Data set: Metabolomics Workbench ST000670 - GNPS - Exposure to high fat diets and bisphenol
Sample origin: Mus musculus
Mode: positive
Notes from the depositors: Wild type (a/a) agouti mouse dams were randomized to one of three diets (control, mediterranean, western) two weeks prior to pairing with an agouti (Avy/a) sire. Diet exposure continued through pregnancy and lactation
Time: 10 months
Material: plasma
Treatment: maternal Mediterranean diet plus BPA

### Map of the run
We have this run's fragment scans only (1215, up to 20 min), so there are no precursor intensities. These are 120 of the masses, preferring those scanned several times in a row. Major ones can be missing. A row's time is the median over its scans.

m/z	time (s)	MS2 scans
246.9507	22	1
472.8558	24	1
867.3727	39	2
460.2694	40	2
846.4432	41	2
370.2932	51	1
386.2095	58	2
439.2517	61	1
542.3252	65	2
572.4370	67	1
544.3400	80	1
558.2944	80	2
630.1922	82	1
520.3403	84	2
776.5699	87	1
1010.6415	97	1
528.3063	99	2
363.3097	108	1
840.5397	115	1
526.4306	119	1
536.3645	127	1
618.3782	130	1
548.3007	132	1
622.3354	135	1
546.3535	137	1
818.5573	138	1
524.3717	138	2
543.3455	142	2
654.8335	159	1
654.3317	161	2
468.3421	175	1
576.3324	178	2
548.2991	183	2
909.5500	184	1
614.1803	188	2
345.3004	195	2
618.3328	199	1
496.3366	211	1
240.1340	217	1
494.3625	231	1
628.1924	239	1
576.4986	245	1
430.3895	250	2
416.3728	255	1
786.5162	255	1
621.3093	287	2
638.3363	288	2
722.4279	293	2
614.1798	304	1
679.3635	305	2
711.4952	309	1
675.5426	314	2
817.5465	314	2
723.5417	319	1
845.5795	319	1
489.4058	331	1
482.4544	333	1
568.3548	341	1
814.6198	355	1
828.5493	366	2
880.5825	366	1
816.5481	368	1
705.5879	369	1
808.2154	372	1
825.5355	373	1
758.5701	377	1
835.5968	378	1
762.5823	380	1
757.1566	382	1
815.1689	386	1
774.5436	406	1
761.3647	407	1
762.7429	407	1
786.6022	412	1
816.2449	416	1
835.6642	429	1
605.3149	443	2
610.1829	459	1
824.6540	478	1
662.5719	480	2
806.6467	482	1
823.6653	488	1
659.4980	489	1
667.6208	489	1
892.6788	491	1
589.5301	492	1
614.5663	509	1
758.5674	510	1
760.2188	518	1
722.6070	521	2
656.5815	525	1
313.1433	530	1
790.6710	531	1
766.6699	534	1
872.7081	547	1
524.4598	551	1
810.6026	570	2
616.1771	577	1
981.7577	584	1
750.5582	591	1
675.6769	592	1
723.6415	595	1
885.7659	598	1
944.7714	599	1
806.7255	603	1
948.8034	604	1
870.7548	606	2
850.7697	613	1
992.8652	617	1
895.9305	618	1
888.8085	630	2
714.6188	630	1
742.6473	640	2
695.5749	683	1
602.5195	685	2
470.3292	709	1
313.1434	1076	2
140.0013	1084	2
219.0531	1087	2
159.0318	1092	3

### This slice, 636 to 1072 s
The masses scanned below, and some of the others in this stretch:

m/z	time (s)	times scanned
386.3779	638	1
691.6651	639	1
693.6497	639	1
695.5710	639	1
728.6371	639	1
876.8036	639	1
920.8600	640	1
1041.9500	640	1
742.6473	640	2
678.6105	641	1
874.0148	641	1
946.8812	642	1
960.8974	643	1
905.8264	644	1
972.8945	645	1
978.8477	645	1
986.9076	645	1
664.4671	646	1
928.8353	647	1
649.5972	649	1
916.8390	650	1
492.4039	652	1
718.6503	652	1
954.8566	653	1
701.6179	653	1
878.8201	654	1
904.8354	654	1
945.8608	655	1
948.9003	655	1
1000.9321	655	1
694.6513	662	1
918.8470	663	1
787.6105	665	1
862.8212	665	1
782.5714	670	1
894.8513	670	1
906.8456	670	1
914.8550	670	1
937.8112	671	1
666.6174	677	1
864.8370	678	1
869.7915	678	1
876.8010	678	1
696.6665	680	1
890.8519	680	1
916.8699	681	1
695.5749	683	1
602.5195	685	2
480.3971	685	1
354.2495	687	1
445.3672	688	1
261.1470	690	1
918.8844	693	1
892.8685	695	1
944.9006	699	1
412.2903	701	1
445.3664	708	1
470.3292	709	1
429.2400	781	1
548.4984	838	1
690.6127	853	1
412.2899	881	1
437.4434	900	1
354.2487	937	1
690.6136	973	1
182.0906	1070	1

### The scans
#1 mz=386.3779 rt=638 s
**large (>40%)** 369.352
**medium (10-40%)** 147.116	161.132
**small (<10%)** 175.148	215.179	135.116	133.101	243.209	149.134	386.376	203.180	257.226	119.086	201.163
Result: The ion is C27H48N+. Likely class: Steroids and steroid derivatives.
Annotated peaks:
  386.376 precursor
  369.352 C27H45+ loss of NH3
  215.179 C16H23+ loss of C11H25N
  175.148 C13H19+
  161.132 C12H17+
  147.116 C11H15+
  135.116 C10H15+

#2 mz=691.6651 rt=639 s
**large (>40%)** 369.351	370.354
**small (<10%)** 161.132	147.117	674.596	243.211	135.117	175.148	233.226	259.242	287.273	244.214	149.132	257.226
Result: Low-mass fragments fit 161.132 C12H17+, 147.117 C11H15+. No confident formula. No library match.

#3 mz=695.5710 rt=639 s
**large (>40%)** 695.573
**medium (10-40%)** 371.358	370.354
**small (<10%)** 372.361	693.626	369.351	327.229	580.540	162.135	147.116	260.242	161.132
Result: Best ion formula, uncertain: C47H76NaO2+.

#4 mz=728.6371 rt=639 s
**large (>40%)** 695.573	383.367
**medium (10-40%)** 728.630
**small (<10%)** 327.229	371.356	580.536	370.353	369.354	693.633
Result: The ion is C50H82NO2+. Much of the strong signal is not assigned to this ion.

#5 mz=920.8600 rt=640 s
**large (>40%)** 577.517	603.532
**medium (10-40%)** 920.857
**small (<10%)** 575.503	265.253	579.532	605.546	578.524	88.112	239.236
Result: Likely formula C58H110O6 ([M+NH4]+, ion C58H114NO6+). Likely class: Glycerolipids.
Annotated peaks:
  920.857 precursor
  577.517 C37H69O4+
  265.253 C18H33O+

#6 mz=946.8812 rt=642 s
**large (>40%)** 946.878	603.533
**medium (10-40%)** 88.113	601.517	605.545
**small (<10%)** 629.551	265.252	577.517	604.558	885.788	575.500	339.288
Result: Best ion formula, uncertain: C60H116NO6+.
Annotated peaks:
  946.878 precursor
  603.533 C39H71O4+

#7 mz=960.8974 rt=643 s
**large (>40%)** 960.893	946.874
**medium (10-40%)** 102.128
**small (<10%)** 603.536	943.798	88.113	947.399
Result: Best ion formula, uncertain: C61H118NO6+.
Annotated peaks:
  960.893 precursor
  946.874 C60H116NO6+ loss of CH2
  603.536 C39H71O4+

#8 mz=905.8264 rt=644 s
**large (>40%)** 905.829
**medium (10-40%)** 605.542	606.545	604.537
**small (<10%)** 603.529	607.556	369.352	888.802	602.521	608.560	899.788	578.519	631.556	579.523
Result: Best ion formula, uncertain: C56H109N2O6+. This ion alone may not settle the call.
Annotated peaks:
  905.829 precursor
  888.802 C56H106NO6+ loss of NH3
  608.560 C38H74NO4+
  606.545 C38H72NO4+
  605.542 C38H71NO4+•
  603.529 C34H71N2O6+
  369.352 C27H45+

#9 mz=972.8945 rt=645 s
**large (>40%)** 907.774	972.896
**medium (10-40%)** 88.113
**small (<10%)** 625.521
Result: Best ion formula, uncertain: C62H118NO6+. Much of the strong signal is not assigned to this ion.

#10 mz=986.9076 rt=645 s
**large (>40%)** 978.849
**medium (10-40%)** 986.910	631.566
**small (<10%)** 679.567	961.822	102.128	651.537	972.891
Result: The ion is C63H120NO6+. A better scan would help confirm this. Much of the strong signal is not assigned to this ion.

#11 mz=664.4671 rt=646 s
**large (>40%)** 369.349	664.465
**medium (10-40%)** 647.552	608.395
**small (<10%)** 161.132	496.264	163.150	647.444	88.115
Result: Formula candidates: C40H62N3O5+ 0.11. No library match.

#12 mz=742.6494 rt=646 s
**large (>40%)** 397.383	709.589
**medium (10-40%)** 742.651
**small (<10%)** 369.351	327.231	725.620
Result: Tentatively SE 29:1/22:6, CCC=CCC=CCC=CCC=CCC=CCC=CCCC(=O)OC1CCC2(C)C(=CCC3C2CCC2(C)C(C(C)CCC(CC)C(C)C)CCC32)C1 or a related isomer (C51H80O2, [M+NH4]+). Likely class: Steroids and steroid derivatives.
Annotated peaks:
  742.651 precursor
  397.383 C29H49+
  369.351 C27H45+

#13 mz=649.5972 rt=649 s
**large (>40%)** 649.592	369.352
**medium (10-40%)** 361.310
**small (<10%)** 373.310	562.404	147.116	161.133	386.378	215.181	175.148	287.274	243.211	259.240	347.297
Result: Tentatively the lipid CE 18:2 (C45H76O2, [M+H]+).
Annotated peaks:
  649.592 precursor
  373.310 C25H41O2+
  369.352 C27H45+
  361.310 C24H41O2+
  161.133 C12H17+

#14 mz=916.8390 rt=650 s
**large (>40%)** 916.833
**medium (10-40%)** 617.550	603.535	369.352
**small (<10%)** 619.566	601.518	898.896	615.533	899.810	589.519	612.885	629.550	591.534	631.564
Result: [M+NH4]+ of C58H106O6. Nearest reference: TG 55:3; the fit is partial. Class: triacylglycerol.
Annotated peaks:
  916.833 precursor
  899.810 C58H107O6+ loss of NH3
  619.566 C40H75O4+
  617.550 C40H73O4+
  615.533 C40H71O4+
  603.535 C39H71O4+
  601.518 C39H69O4+
  591.534 C38H71O4+
  589.519 C38H69O4+

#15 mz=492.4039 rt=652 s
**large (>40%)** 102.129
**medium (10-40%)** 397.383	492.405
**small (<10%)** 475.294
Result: Best ion formula, uncertain: C30H54NO4+. A better scan would help confirm this.
Annotated peaks:
  492.405 precursor
  397.383 C29H49+ loss of CH5NO4
  102.129 C6H16N+

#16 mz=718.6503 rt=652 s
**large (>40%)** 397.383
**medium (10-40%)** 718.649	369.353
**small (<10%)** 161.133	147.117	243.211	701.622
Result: Tentatively SE 29:1/20:4, CCC=CCC=CCC=CCC=CCCCCCCC(=O)OC1CCC2(C)C(=CCC3C2CCC2(C)C(C(C)CCC(CC)C(C)C)CCC32)C1 or a related isomer (C49H80O2, [M+NH4]+). Likely class: Steroids and steroid derivatives.
Annotated peaks:
  718.649 precursor
  397.383 C29H49+
  369.353 C27H45+

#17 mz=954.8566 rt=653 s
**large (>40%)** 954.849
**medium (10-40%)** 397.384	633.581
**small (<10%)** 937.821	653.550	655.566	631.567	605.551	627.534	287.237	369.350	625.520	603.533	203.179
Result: Best ion formula, uncertain: C61H112NO6+.
Annotated peaks:
  954.849 precursor
  937.821 C61H109O6+ loss of NH3
  655.566 C43H75O4+
  653.550 C43H73O4+
  633.581 C41H77O4+
  631.567 C41H75O4+
  627.534 C41H71O4+
  625.520 C41H69O4+
  605.551 C39H73O4+
  603.533 C39H71O4+
  397.384 C29H49+
  369.350 C27H45+
  287.237 C20H31O+
  203.179 C15H23+

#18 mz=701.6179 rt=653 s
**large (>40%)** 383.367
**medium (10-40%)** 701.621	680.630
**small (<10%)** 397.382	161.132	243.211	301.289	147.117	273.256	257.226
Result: Likely formula C49H80O2 ([M+H]+, ion C49H81O2+). Likely class: Steroids and steroid derivatives.
Annotated peaks:
  701.621 precursor
  397.382 C29H49+
  383.367 C28H47+
Candidates for C49H80O2 [M+H]+, with the chance of each:
  CCCCCC=CC=CC=CC=CCCCCCCCC(=O)OC1CCC2(C)C(=CCC3C2CCC2(C)C(C(C)CCC(C)C(C)C)CCC32)C1 49%
  other 51%

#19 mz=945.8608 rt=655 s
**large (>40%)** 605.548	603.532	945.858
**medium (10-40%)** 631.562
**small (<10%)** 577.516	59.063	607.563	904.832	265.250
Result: The ion is C59H113N2O6+. This ion alone may not settle the call.
Annotated peaks:
  945.858 precursor
  631.562 C36H75N2O6+
  607.563 C39H75O4+

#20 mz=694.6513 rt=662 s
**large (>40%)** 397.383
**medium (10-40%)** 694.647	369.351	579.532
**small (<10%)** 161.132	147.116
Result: The ion is C47H84NO2+. Likely class: Steroids and steroid derivatives.
Annotated peaks:
  694.647 precursor
  397.383 C29H49+
  369.351 C27H45+

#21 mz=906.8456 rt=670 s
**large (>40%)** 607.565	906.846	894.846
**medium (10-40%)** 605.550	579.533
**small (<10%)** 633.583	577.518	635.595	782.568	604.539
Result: The ion is C57H112NO6+. Likely class: Glycerolipids.
Annotated peaks:
  906.846 precursor
  633.583 C41H77O4+
  607.565 C39H75O4+
  605.550 C39H73O4+
  579.533 C37H71O4+
  577.518 C37H69O4+

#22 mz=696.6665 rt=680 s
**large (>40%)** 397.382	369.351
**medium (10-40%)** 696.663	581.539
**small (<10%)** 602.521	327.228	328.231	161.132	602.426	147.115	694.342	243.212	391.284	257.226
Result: [M+NH4]+ of C47H82O2: SE 29:1/18:1, CCCCCCCCC=CCCCCCCCC(=O)OC1CCC2(C)C(=CCC3C2CCC2(C)C(C(C)CCC(CC)C(C)C)CCC32)C1, or an isomer much like it. Likely class: Steroids and steroid derivatives.
Annotated peaks:
  696.663 precursor
  397.382 C29H49+
  369.351 C27H45+
Candidates for C47H82O2 [M+NH4]+, with the chance of each:
  SE 29:1/18:1, CCCCCCCCC=CCCCCCCCC(=O)OC1CCC2(C)C(=CCC3C2CCC2(C)C(C(C)CCC(CC)C(C)C)CCC32)C1 28%
  other 72%

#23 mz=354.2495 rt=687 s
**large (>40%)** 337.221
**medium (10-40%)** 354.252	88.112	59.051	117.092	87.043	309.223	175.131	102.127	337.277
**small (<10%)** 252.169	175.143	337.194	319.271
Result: Best ion formula, uncertain: C16H36NO7+. This spectrum alone may not be enough to confirm it.
Annotated peaks:
  354.252 precursor
  337.221 C16H33O7+ loss of NH3
  87.043 C4H7O2+

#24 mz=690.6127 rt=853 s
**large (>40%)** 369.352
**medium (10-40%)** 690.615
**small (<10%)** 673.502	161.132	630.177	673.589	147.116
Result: Likely the lipid CE 20:4 (C47H76O2, [M+NH4]+).
Annotated peaks:
  690.615 precursor
  369.352 C27H45+

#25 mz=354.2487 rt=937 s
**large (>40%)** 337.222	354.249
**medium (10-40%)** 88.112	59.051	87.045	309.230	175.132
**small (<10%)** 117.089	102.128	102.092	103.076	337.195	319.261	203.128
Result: Best ion formula, uncertain: C16H36NO7+. This spectrum alone may not be enough to confirm it.
Annotated peaks:
  354.249 precursor
  337.222 C16H33O7+ loss of NH3
  175.132 C9H19O3+ loss of C7H17NO4
  103.076 C5H11O2+

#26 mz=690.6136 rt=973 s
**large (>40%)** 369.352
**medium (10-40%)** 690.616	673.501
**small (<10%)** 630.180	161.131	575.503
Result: Best ion formula, uncertain: C47H80NO2+. Likely class: Steroids and steroid derivatives.
Annotated peaks:
  690.616 precursor
  369.352 C27H45+

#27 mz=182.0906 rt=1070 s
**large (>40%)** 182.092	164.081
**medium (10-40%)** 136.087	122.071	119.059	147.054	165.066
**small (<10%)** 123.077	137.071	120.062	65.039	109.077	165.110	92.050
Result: Likely formula C8H11N3O2 ([M+H]+, ion C8H12N3O2+).
Annotated peaks:
  182.092 precursor
  165.066 C8H9N2O2+ loss of NH3
  164.081 C8H10N3O+ loss of H2O
  147.054 C8H7N2O+ loss of H2O + NH3
  137.071 C7H9N2O+ loss of CH3NO
  136.087 C7H10N3+ loss of CH2O2
  122.071 C6H8N3+ loss of C2H4O2

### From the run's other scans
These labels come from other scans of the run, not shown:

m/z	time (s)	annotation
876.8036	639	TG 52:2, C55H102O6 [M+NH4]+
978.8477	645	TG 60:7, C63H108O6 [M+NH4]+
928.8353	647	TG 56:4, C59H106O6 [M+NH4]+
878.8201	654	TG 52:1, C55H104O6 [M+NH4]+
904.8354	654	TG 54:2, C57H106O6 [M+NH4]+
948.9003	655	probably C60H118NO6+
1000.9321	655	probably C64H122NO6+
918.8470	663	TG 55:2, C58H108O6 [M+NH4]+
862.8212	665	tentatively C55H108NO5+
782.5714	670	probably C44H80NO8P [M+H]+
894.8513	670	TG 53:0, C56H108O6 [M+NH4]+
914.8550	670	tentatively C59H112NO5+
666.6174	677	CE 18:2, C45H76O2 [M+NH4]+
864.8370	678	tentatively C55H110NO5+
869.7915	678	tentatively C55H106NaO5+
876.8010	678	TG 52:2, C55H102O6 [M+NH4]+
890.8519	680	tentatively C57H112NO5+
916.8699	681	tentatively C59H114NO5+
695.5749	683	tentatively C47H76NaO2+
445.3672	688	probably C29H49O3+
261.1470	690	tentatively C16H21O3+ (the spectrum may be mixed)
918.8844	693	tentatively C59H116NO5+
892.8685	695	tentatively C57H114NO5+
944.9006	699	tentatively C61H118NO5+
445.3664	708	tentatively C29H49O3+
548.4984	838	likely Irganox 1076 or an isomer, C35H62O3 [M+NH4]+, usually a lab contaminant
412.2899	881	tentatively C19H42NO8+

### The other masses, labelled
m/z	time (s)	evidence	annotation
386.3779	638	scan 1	C27H48N+
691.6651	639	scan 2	not assigned
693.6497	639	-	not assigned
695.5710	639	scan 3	tentatively C47H76NaO2+
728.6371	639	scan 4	probably C50H82NO2+ (the spectrum may be mixed)
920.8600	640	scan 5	probably C58H110O6 [M+NH4]+
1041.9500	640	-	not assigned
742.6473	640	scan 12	tentatively SE 29:1/22:6 or an isomer, C51H80O2 [M+NH4]+
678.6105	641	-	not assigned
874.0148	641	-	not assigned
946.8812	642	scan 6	tentatively C60H116NO6+
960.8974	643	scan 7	tentatively C61H118NO6+
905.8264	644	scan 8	tentatively C56H109N2O6+
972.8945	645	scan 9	tentatively C62H118NO6+ (the spectrum may be mixed)
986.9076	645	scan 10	probably C63H120NO6+ (the spectrum may be mixed)
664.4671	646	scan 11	not assigned
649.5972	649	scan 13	tentatively CE 18:2, C45H76O2 [M+H]+
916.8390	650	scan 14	tentatively TG 55:3 or an isomer, C58H106O6 [M+NH4]+
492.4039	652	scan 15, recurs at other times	tentatively C30H54NO4+ (perhaps background, or a peak's tail)
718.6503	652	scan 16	tentatively SE 29:1/20:4 or an isomer, C49H80O2 [M+NH4]+
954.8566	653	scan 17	tentatively C61H112NO6+
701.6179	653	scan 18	probably C49H80O2 [M+H]+
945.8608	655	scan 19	probably C59H113N2O6+
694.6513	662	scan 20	C47H84NO2+
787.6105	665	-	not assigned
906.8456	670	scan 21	C57H112NO6+
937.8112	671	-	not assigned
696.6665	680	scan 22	SE 29:1/18:1 or an isomer, C47H82O2 [M+NH4]+
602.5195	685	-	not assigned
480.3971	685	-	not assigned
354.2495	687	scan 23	tentatively C16H36NO7+
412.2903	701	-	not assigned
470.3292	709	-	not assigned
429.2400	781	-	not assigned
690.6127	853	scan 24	likely CE 20:4, C47H76O2 [M+NH4]+
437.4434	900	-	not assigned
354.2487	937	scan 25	tentatively C16H36NO7+
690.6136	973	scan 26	tentatively C47H80NO2+
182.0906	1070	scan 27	probably C8H11N3O2 [M+H]+